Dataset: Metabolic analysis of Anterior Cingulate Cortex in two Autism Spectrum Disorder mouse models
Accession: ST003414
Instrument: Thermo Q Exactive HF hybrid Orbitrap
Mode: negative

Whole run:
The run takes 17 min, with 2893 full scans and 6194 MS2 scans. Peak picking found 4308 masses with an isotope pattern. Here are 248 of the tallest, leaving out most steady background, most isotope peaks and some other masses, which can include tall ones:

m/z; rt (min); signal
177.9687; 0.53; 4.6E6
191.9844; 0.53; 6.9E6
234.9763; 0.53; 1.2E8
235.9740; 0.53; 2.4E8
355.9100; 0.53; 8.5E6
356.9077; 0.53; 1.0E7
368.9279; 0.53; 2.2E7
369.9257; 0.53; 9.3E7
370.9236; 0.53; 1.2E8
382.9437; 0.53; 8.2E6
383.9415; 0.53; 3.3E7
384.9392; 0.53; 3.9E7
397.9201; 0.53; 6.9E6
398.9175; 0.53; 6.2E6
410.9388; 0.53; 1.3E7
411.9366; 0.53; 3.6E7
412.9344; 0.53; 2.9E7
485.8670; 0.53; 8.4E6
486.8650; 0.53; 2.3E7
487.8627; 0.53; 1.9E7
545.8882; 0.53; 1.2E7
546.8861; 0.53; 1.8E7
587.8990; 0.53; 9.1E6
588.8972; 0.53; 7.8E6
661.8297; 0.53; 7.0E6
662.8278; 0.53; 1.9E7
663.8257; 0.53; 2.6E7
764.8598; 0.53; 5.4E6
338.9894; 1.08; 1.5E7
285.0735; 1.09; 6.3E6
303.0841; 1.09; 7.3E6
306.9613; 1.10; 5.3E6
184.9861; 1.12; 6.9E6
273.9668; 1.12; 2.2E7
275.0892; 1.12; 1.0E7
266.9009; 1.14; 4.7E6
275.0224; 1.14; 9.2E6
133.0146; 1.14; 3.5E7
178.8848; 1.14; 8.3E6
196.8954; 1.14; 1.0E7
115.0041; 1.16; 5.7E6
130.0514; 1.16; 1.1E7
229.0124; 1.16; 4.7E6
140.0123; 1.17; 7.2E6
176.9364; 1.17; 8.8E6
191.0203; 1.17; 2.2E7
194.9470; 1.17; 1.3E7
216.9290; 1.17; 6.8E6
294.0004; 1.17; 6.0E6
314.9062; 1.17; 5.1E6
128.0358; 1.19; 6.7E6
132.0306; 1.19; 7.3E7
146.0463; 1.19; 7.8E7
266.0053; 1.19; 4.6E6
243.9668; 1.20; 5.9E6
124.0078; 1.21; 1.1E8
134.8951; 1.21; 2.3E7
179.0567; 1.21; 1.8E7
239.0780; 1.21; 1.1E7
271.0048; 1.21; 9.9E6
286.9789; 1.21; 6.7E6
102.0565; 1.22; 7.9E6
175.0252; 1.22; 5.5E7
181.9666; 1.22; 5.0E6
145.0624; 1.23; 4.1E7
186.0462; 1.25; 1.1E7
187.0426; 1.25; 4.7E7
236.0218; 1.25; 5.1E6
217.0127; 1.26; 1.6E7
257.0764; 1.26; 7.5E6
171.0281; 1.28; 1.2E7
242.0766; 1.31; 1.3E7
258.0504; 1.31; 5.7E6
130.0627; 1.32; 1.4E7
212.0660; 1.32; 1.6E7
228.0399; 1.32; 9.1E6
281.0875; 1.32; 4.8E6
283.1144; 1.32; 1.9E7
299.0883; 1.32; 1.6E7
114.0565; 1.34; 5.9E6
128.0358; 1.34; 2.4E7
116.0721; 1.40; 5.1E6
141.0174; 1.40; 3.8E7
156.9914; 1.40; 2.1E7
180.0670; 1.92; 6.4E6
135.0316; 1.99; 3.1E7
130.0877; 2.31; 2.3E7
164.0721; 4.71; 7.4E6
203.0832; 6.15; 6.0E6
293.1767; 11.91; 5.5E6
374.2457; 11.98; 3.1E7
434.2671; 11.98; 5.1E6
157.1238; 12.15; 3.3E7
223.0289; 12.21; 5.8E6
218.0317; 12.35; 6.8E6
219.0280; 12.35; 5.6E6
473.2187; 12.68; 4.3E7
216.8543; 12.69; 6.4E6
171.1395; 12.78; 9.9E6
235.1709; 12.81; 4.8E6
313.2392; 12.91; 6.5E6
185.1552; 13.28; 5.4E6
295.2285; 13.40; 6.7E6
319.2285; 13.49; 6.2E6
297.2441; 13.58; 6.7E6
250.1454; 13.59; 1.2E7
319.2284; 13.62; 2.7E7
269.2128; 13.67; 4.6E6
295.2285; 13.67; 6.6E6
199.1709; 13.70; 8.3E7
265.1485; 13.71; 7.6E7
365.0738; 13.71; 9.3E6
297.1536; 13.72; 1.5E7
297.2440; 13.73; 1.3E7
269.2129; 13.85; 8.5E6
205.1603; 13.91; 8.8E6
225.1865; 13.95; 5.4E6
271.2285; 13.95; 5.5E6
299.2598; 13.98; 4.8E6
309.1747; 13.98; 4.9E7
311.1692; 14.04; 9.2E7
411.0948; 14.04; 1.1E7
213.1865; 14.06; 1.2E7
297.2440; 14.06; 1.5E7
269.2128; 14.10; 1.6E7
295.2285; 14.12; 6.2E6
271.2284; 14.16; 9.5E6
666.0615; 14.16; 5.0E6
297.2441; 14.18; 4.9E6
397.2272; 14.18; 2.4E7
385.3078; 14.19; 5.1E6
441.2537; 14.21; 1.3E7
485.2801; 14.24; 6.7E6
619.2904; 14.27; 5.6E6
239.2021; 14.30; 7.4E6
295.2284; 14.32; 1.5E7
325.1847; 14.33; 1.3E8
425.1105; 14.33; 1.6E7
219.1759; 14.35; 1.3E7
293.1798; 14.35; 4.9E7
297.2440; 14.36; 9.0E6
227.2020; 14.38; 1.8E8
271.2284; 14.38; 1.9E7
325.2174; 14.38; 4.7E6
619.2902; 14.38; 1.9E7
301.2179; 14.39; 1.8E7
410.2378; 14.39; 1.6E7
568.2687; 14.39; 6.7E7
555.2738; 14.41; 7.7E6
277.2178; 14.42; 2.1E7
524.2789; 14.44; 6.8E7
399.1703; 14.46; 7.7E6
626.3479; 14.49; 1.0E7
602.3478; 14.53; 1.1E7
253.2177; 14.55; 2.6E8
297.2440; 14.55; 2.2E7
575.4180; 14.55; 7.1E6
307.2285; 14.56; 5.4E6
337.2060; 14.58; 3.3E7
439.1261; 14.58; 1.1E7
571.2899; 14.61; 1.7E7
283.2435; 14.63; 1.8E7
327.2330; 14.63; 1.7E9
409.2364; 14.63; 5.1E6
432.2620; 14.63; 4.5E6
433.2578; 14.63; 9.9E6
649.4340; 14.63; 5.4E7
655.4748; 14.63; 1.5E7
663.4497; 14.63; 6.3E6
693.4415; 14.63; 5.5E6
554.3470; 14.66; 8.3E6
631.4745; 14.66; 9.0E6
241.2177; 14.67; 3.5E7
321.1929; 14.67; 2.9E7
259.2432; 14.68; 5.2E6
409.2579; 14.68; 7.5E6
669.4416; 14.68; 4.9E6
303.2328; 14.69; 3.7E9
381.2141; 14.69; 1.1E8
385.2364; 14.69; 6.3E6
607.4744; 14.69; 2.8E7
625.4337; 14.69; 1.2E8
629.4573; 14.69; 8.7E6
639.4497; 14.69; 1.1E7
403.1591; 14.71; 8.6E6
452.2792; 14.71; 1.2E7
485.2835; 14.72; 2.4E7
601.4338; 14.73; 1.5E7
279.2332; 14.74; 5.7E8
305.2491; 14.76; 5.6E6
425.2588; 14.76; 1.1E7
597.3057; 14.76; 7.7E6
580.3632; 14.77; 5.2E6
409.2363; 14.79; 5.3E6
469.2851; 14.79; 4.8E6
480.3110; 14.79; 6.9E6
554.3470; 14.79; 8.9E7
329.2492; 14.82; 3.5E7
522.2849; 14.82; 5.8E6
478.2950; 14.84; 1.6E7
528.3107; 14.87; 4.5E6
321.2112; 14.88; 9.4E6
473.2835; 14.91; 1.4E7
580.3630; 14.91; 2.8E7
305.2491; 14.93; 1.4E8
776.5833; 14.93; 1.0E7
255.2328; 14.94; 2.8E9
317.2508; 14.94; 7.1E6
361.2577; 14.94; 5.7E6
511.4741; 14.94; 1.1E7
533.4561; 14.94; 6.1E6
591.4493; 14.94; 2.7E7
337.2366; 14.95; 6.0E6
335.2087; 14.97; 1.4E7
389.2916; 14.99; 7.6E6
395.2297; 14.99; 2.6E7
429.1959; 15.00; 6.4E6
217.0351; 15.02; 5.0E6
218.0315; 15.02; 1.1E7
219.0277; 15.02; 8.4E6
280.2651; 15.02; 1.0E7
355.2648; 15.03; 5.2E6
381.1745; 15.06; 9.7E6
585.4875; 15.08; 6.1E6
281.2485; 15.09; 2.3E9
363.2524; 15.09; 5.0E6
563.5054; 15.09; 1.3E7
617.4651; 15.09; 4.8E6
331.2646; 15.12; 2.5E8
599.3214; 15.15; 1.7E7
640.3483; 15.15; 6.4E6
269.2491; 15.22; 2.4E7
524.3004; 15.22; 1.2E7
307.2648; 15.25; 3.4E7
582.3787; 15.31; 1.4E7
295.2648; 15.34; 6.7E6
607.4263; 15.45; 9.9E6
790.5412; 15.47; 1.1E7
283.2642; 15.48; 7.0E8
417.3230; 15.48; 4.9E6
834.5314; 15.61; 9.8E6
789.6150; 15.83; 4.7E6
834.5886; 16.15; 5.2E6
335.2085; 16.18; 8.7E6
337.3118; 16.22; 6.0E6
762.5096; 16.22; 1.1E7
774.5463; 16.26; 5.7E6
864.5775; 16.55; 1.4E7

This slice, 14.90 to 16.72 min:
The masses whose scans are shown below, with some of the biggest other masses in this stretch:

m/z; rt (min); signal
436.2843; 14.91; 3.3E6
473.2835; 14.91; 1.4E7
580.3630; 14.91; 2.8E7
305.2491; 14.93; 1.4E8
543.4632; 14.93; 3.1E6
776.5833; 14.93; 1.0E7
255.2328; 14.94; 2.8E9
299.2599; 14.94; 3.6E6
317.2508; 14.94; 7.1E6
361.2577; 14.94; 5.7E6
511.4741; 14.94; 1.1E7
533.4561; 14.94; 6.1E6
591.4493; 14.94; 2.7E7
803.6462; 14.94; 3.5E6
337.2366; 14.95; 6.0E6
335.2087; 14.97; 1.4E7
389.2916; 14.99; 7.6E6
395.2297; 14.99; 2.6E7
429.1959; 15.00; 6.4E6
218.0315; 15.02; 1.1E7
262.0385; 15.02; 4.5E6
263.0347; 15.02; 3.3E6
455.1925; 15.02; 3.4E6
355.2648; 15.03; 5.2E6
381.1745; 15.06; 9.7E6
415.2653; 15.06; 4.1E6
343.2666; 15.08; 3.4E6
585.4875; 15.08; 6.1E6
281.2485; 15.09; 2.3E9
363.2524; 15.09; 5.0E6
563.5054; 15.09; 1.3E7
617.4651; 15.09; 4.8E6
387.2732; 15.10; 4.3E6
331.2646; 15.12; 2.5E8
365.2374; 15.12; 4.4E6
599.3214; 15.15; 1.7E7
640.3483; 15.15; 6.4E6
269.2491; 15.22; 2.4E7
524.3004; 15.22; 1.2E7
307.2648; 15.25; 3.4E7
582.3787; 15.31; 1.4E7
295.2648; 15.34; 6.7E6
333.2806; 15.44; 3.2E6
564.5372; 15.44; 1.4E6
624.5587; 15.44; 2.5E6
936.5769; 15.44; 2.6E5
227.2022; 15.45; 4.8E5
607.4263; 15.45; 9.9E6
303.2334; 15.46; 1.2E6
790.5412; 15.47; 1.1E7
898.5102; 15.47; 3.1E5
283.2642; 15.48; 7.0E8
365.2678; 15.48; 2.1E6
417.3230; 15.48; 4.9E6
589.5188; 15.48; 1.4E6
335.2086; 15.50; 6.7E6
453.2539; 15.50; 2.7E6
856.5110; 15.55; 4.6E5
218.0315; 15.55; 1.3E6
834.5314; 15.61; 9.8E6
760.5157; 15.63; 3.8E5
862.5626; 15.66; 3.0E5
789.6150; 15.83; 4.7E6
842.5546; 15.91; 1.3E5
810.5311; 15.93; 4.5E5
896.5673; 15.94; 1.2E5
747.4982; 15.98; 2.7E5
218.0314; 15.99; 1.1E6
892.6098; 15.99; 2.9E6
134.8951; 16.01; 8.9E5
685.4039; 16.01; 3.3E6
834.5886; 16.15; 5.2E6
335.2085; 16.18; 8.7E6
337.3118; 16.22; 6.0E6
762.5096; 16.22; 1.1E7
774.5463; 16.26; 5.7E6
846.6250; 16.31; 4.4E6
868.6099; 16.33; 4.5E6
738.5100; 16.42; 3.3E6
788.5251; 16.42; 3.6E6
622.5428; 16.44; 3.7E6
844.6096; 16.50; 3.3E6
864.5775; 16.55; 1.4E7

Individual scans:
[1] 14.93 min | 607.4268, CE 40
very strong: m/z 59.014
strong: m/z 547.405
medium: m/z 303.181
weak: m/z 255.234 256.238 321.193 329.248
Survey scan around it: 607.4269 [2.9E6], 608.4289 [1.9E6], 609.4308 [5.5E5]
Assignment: Precursor loses C2H4O2 to 547.405. Formula: undetermined. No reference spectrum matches.

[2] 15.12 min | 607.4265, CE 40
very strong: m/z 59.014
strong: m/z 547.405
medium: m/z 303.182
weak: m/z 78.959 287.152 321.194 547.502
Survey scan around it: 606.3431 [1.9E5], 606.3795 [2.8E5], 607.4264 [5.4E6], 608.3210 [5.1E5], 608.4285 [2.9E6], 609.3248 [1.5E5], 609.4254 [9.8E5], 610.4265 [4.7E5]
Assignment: Precursor loses C2H4O2 to 547.405. Formula: undetermined. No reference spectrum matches.

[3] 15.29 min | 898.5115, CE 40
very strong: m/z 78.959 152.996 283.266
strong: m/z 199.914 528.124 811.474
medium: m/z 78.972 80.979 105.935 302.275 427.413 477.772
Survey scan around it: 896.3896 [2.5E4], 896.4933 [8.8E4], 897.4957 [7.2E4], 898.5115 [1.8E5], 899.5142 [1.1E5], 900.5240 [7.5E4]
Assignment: Tentative composition C46H77NO14P-.
Assigned peaks:
- 78.959 O3P-
- 152.996 C3H6O5P-
- 283.266 C18H35O2-

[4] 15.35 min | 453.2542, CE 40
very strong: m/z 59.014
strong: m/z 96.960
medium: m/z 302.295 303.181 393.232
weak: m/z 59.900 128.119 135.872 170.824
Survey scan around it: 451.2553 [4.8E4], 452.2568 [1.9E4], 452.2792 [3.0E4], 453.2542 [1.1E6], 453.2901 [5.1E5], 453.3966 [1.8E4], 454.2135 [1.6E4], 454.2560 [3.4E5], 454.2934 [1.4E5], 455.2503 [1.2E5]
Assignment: Precursor loses C2H4O2 to 393.232. Ranked ion formulas (unconfirmed): C21H41O8S- 0.20. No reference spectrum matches.

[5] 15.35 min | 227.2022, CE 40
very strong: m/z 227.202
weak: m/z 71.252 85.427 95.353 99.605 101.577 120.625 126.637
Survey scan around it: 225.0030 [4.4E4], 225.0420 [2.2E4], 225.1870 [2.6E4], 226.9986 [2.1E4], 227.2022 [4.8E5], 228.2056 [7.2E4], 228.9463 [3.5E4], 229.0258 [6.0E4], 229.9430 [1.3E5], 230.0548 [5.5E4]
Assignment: Ion formula C14H27O2-; adduct and structure open. This scan alone may not settle the call.

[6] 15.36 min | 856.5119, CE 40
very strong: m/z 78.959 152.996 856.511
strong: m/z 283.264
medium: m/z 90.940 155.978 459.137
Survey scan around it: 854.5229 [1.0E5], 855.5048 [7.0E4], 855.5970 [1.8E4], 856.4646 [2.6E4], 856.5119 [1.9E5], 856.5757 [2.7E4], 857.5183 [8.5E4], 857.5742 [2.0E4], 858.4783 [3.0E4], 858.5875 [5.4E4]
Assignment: A weak lead: PS 40:6, C46H78NO10P, [M+Na-2H]-. This ion alone may not settle the call.
Assigned peaks:
- 78.959 O3P-
- 283.264 C18H35O2-
- 856.511 C46H76NNaO10P- precursor

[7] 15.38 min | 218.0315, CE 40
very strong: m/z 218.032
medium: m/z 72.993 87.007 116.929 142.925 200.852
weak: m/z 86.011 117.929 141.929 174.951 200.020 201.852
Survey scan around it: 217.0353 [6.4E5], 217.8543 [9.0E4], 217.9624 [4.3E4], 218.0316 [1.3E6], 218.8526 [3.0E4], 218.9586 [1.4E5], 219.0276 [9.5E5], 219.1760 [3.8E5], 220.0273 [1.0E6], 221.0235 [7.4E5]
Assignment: Reads as inorganic or metal-containing ion.

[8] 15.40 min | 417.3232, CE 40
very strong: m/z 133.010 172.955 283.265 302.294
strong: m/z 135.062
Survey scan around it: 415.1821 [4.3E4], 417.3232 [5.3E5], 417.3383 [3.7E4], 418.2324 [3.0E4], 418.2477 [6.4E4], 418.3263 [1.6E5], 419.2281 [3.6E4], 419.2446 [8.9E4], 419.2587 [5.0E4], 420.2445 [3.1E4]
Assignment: Tentative composition C23H45O6-. This scan alone may not settle the call. Some main peaks are unassigned, so the spectrum may be mixed.

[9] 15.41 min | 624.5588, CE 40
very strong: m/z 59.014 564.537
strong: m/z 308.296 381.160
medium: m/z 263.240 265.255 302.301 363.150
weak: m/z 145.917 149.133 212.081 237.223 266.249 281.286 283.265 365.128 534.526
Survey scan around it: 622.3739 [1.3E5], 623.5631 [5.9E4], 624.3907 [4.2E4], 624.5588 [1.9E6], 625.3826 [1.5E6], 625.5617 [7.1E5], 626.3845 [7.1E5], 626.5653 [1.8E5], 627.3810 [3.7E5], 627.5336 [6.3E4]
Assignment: Ion formula C38H74NO5-; adduct and structure open. Class: Sphingolipids.
Assigned peaks:
- 59.014 C2H3O2-
- 237.223 C16H29O-
- 265.255 C18H33O-
- 283.265 C18H35O2-
- 308.296 C20H38NO-
- 534.526 C35H68NO2- loss of C3H6O3
- 564.537 C36H70NO3- loss of C2H4O2

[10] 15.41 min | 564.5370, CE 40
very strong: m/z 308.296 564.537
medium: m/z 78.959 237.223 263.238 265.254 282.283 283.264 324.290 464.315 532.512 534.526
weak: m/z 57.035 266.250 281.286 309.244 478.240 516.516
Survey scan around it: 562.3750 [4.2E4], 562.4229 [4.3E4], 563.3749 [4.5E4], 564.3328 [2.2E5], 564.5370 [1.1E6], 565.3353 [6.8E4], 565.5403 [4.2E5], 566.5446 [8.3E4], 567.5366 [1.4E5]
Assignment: Appears at about the same time as scan 9, which has this ion among its fragments, so it may be a piece broken off in the ion source. From this scan alone: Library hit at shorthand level: Cer 36:1;O2 | C36H71NO3 | [M-H]-. Sum composition; the individual chains are not resolved.
Assigned peaks:
- 237.223 C16H29O-
- 265.254 C18H33O-
- 283.264 C18H35O2-
- 308.296 C20H38NO-
- 532.512 C35H66NO2- loss of CH4O
- 534.526 C35H68NO2- loss of CH2O
- 564.537 C36H70NO3- precursor

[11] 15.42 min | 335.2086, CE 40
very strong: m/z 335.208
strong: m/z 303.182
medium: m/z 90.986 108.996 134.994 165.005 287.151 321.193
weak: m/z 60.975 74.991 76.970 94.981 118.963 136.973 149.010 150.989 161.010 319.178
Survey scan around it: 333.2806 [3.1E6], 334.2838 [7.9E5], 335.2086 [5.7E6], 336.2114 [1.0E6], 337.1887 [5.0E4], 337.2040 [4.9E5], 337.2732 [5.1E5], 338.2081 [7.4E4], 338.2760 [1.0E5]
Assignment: Precursor loses CH4O to 303.182. Ranked ion formulas (unconfirmed): C16H31O7- 0.87. The first would be C16H32O7 as [M-H]-. Under C16H31O7-: assigned ions: 321.193 C15H29O7-, 319.178 C15H27O7-, 303.182 C15H27O6-, 287.151 C14H23O6-, 165.005 C4H5O7-, 149.010 C4H5O6-, 134.994 C3H3O6-. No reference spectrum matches.

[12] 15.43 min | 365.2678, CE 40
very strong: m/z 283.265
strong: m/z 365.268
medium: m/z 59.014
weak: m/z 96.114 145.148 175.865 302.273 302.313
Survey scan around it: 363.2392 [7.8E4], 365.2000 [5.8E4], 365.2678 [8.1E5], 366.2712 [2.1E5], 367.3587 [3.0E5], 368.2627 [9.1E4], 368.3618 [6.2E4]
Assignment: Ranked ion formulas (unconfirmed): C20H36F3O2- 0.16. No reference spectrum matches.

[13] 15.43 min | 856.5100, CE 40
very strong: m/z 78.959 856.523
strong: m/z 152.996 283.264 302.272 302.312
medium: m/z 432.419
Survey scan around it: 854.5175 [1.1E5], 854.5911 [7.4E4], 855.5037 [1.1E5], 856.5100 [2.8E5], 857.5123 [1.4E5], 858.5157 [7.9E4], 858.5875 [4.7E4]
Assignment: Tentative composition C46H76NNaO10P-. This ion alone may not settle the call.
Assigned peaks:
- 78.959 O3P-
- 432.419 C27H55NNaO-
- 856.523 C46H76NNaO10P- precursor

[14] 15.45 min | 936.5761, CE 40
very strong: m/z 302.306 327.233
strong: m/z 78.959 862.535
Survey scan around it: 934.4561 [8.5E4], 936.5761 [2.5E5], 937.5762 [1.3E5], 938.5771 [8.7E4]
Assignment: Tentative composition C54H83NO10P-. This scan alone may not settle the call.

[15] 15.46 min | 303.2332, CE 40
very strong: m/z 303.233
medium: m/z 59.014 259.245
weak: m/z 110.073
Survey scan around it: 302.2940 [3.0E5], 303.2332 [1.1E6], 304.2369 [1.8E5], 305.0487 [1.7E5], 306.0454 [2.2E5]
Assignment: Tentative composition C20H31O2-. May be an in-source fragment.
Assigned peaks:
- 59.014 C2H3O2-
- 259.245 C19H31- loss of CO2
- 303.233 C20H31O2- precursor

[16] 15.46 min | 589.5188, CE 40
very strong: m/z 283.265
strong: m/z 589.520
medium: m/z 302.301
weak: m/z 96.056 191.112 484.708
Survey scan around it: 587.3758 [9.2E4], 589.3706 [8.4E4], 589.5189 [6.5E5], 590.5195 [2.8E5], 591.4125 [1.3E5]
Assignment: Ion formula C36H70NaO4-; adduct and structure open. This ion alone may not settle the call.
Assigned peaks:
- 283.265 C18H35O2-
- 589.520 C36H70NaO4- precursor

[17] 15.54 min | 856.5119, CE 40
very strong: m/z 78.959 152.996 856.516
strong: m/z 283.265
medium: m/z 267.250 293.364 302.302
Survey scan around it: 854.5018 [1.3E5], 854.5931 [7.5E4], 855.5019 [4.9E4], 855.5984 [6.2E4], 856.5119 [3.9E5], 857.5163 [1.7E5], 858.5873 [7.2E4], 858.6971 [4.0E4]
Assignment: A weak lead: PS 40:6, C46H78NO10P, [M+Na-2H]-. This ion alone may not settle the call.
Assigned peaks:
- 78.959 O3P-
- 283.265 C18H35O2-
- 856.516 C46H76NNaO10P- precursor

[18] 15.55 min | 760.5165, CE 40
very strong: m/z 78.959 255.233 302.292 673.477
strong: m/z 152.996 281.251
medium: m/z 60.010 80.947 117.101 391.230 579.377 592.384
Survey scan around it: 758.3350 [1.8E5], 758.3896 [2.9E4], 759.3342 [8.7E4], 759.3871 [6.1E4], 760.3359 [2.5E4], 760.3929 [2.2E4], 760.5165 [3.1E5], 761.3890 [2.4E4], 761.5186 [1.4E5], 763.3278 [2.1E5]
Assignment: C40H75NO10P-; most likely C40H76NO10P as [M-H]-. No structure assigned. Class: Glycerophospholipids.
Assigned peaks:
- 60.010 CH2NO2-
- 78.959 O3P-
- 152.996 C3H6O5P-
- 255.233 C16H31O2-

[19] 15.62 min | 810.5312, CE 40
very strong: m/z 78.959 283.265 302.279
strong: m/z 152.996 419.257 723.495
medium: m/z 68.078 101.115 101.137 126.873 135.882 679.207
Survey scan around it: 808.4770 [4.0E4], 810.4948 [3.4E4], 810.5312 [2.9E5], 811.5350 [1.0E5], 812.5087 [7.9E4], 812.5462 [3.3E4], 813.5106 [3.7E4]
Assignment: C44H77NO10P-; most likely C44H78NO10P as [M-H]-. No structure assigned. Class: Glycerophospholipids.
Assigned peaks:
- 78.959 O3P-
- 152.996 C3H6O5P-
- 283.265 C18H35O2-
- 419.257 C21H40O6P-

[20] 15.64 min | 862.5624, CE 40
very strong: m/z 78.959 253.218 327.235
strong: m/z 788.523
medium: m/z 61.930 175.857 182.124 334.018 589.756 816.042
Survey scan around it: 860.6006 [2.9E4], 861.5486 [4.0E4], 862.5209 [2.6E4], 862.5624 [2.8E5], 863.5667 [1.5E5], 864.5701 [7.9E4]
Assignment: PC 16:1_22:6, C46H78NO8P, [M+CH3COO]-; phosphatidylcholine by its class-specific fragments. Chain lengths come from the fragments; sn-positions and double-bond positions are open.
Assigned peaks:
- 78.959 O3P-
- 253.218 C16H29O2-
- 327.235 C22H31O2-
- 788.523 C45H75NO8P- loss of C3H6O2

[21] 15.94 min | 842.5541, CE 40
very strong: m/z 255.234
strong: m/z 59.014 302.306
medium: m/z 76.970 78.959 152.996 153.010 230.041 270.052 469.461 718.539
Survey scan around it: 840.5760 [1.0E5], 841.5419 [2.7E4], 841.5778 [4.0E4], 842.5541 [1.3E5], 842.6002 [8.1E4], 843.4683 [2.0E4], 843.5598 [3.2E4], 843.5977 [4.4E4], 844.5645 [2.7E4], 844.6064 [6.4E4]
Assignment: A weak lead: PC 36:4;O, C44H80NO9P, [M+HCOO]-. This scan alone may not settle the call.
Assigned peaks:
- 59.014 C2H3O2-
- 78.959 O3P-
- 152.996 C3H6O5P-
- 255.234 C16H31O2-
- 718.539 C39H77NO8P- loss of C6H4O3

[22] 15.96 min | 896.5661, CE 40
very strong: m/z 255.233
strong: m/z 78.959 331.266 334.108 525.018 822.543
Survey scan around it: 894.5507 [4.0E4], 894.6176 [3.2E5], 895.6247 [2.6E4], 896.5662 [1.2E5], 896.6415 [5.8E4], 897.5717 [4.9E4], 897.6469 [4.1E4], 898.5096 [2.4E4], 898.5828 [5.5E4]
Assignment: Tentative composition C48H83NO12P-. This scan alone may not settle the call.
Assigned peaks:
- 78.959 O3P-
- 255.233 C16H31O2-
- 334.108 C13H21NO7P-
- 822.543 C46H79O10P-•

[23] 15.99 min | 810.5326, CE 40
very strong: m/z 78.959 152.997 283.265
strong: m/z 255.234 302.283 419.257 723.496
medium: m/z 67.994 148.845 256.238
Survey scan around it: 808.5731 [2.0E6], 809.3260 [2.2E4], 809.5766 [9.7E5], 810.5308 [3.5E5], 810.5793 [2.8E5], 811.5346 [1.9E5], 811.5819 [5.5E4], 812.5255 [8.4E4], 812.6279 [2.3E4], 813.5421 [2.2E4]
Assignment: C44H77NO10P-; most likely C44H78NO10P as [M-H]-. No structure assigned. Class: Glycerophospholipids.
Assigned peaks:
- 78.959 O3P-
- 152.997 C3H6O5P-
- 255.234 C16H31O2-
- 283.265 C18H35O2-
- 419.257 C21H40O6P-

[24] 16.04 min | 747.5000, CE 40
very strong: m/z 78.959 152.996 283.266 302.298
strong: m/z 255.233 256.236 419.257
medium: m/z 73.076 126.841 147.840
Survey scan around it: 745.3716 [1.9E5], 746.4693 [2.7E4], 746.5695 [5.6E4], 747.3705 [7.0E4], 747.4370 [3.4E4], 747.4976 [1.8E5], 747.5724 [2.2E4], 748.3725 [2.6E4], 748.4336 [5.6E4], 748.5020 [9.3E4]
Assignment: C43H72O8P-; most likely C43H73O8P as [M-H]-. No structure assigned. This scan alone may not settle the call.
Assigned peaks:
- 78.959 O3P-
- 152.996 C3H6O5P-
- 255.233 C16H31O2-
- 283.266 C18H35O2-
- 302.298 C22H38-•

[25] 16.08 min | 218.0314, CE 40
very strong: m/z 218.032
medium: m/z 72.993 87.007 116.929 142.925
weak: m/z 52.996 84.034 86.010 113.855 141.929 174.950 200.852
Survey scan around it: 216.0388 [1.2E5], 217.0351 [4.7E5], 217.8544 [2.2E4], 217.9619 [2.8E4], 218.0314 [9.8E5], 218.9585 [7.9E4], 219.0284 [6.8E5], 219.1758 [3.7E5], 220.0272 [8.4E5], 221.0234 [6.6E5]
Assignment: Reads as inorganic or metal-containing ion. This scan alone may not settle the call.

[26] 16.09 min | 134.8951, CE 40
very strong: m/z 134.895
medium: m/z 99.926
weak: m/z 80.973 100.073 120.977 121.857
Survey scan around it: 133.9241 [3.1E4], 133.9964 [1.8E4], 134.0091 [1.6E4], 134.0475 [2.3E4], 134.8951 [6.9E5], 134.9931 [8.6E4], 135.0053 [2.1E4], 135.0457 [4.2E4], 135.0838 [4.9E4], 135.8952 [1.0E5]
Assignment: Reads as inorganic or metal-containing ion.

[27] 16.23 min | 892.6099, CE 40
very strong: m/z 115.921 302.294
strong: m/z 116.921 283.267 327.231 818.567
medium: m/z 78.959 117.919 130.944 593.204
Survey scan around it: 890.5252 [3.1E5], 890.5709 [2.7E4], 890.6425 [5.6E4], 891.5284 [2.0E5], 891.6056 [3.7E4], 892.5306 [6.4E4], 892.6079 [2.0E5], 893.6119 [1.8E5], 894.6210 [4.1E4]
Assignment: Tentative composition C50H87NO10P-. Some main peaks are unassigned, so the spectrum may be mixed.

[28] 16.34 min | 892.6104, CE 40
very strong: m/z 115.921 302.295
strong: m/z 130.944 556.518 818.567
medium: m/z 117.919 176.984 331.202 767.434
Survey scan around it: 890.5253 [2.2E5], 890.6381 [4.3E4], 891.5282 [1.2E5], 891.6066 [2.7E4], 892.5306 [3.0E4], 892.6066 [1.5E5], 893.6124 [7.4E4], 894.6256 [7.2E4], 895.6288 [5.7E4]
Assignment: Tentative composition C50H87NO10P-. This scan alone may not settle the call.

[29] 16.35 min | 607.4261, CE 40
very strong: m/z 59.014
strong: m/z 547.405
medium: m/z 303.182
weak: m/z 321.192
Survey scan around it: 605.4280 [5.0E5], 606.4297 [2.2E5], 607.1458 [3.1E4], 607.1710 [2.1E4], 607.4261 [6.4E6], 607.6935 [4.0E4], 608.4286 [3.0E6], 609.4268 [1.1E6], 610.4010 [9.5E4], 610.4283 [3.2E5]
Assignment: Precursor loses C2H4O2 to 547.405. Ranked ion formulas (unconfirmed): C32H63O8S- 0.20. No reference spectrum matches.

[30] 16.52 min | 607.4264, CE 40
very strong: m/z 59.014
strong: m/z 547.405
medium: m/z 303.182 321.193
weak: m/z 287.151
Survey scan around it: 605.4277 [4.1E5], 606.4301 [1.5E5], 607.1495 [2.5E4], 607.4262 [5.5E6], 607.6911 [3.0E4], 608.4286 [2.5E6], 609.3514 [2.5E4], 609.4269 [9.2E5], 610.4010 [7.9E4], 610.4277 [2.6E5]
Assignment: Formula only (level 4): ion C32H63O8S-; adduct uncertain.
Assigned peaks:
- 59.014 C2H3O2-
- 303.182 C15H27O6-
- 321.193 C15H29O7-
- 547.405 C30H59O6S- loss of C2H4O2

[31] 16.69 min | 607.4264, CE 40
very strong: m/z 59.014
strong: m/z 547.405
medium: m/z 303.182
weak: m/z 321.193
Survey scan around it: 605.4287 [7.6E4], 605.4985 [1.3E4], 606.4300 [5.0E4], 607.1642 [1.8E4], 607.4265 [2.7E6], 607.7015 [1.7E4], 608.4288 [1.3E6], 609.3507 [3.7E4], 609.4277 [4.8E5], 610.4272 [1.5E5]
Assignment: Precursor loses C2H4O2 to 547.405. Ranked ion formulas (unconfirmed): C32H63O8S- 0.56. Under C32H63O8S-: fragment formulas: 547.405 C30H59O6S-, 321.193 C15H29O7-, 303.182 C15H27O6-, 59.014 C2H3O2-. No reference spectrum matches.

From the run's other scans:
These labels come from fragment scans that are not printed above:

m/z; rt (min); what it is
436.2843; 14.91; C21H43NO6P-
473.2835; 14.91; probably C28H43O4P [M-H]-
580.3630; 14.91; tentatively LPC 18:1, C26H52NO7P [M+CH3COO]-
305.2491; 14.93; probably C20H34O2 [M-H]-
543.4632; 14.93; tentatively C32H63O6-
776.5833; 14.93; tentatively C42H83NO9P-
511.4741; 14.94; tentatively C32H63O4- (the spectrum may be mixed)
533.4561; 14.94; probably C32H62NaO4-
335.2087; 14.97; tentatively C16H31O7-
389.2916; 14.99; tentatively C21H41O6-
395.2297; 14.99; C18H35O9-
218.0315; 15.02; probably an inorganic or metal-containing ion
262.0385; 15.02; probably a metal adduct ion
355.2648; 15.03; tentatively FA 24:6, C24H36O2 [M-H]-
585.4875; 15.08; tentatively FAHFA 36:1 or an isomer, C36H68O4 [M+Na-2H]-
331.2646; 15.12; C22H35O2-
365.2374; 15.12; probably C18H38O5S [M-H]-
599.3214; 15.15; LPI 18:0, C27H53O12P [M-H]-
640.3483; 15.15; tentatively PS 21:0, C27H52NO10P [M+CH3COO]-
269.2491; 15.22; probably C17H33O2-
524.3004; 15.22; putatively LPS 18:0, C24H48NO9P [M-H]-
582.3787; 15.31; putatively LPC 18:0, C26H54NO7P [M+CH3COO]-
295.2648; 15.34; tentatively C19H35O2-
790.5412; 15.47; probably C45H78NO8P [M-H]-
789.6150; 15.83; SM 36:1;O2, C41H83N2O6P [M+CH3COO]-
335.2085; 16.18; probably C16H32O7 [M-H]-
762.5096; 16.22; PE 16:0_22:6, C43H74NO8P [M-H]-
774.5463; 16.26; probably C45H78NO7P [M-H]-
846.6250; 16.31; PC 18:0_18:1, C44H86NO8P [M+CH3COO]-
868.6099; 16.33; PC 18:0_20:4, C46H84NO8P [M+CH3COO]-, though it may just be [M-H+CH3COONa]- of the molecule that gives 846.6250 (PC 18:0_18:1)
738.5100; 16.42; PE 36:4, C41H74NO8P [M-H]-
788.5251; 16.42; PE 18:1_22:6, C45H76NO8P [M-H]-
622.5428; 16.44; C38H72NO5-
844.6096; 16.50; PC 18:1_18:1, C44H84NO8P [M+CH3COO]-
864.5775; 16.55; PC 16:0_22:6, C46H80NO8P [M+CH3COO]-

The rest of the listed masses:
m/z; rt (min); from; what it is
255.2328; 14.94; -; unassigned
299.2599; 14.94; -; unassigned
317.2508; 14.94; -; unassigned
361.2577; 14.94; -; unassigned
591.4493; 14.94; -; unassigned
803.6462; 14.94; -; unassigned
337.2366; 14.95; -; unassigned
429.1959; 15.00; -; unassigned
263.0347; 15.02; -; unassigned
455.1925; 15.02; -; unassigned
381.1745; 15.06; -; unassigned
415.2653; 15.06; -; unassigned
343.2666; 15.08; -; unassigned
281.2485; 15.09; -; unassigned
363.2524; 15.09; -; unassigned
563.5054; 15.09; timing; probably [M-H]- of the molecule that gives 585.4875 (tentatively FAHFA 36:1 or an isomer)
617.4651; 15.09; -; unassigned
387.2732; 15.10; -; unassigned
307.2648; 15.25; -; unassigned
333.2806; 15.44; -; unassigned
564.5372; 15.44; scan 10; putatively Cer 36:1;O2, C36H71NO3 [M-H]-
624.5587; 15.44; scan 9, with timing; probably [M+CH3COO]- of the molecule that gives 564.5372 (putatively Cer 36:1;O2)
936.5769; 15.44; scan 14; tentatively C54H83NO10P-
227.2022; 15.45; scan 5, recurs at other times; probably C14H27O2- (perhaps background, or a peak's tail)
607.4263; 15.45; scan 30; C32H63O8S-
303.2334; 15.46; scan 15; tentatively C20H31O2-
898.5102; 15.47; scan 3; tentatively C46H77NO14P-
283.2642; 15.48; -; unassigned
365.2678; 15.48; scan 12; unassigned
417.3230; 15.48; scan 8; tentatively C23H45O6- (the spectrum may be mixed)
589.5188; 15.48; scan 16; probably C36H70NaO4-
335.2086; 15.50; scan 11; unassigned
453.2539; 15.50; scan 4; unassigned
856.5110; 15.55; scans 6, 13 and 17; tentatively PS 40:6, C46H78NO10P [M+Na-2H]-
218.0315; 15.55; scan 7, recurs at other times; probably an inorganic or metal-containing ion (perhaps background, or a peak's tail)
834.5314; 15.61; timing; probably [M-H]- of the molecule that gives 856.5110 (tentatively PS 40:6)
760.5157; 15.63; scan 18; probably C40H76NO10P [M-H]-
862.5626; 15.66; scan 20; PC 16:1_22:6, C46H78NO8P [M+CH3COO]-
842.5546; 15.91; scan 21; tentatively PC 36:4;O, C44H80NO9P [M+HCOO]-
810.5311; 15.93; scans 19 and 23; probably C44H78NO10P [M-H]-
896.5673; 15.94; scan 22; tentatively C48H83NO12P-
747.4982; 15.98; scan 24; probably C43H73O8P [M-H]-
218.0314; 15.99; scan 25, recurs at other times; probably an inorganic or metal-containing ion (perhaps background, or a peak's tail)
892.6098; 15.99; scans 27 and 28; tentatively C50H87NO10P- (the spectrum may be mixed)
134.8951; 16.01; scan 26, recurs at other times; probably an inorganic or metal-containing ion (perhaps background, or a peak's tail)
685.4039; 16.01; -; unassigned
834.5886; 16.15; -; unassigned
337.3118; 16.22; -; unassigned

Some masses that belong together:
- At 15.08 min, 2 masses probably come from one molecule, tentatively FAHFA 36:1 or an isomer (C36H68O4): 585.4875 [M+Na-2H]- and 563.5054 [M-H]-.
- At 15.44 min, 2 masses probably come from one molecule, putatively Cer 36:1;O2 (C36H71NO3): 564.5372 [M-H]- and 624.5587 [M+CH3COO]-.
- At 15.55 min, 2 masses probably come from one molecule, tentatively PS 40:6 (C46H78NO10P): 856.5110 [M+Na-2H]- and 834.5314 [M-H]-.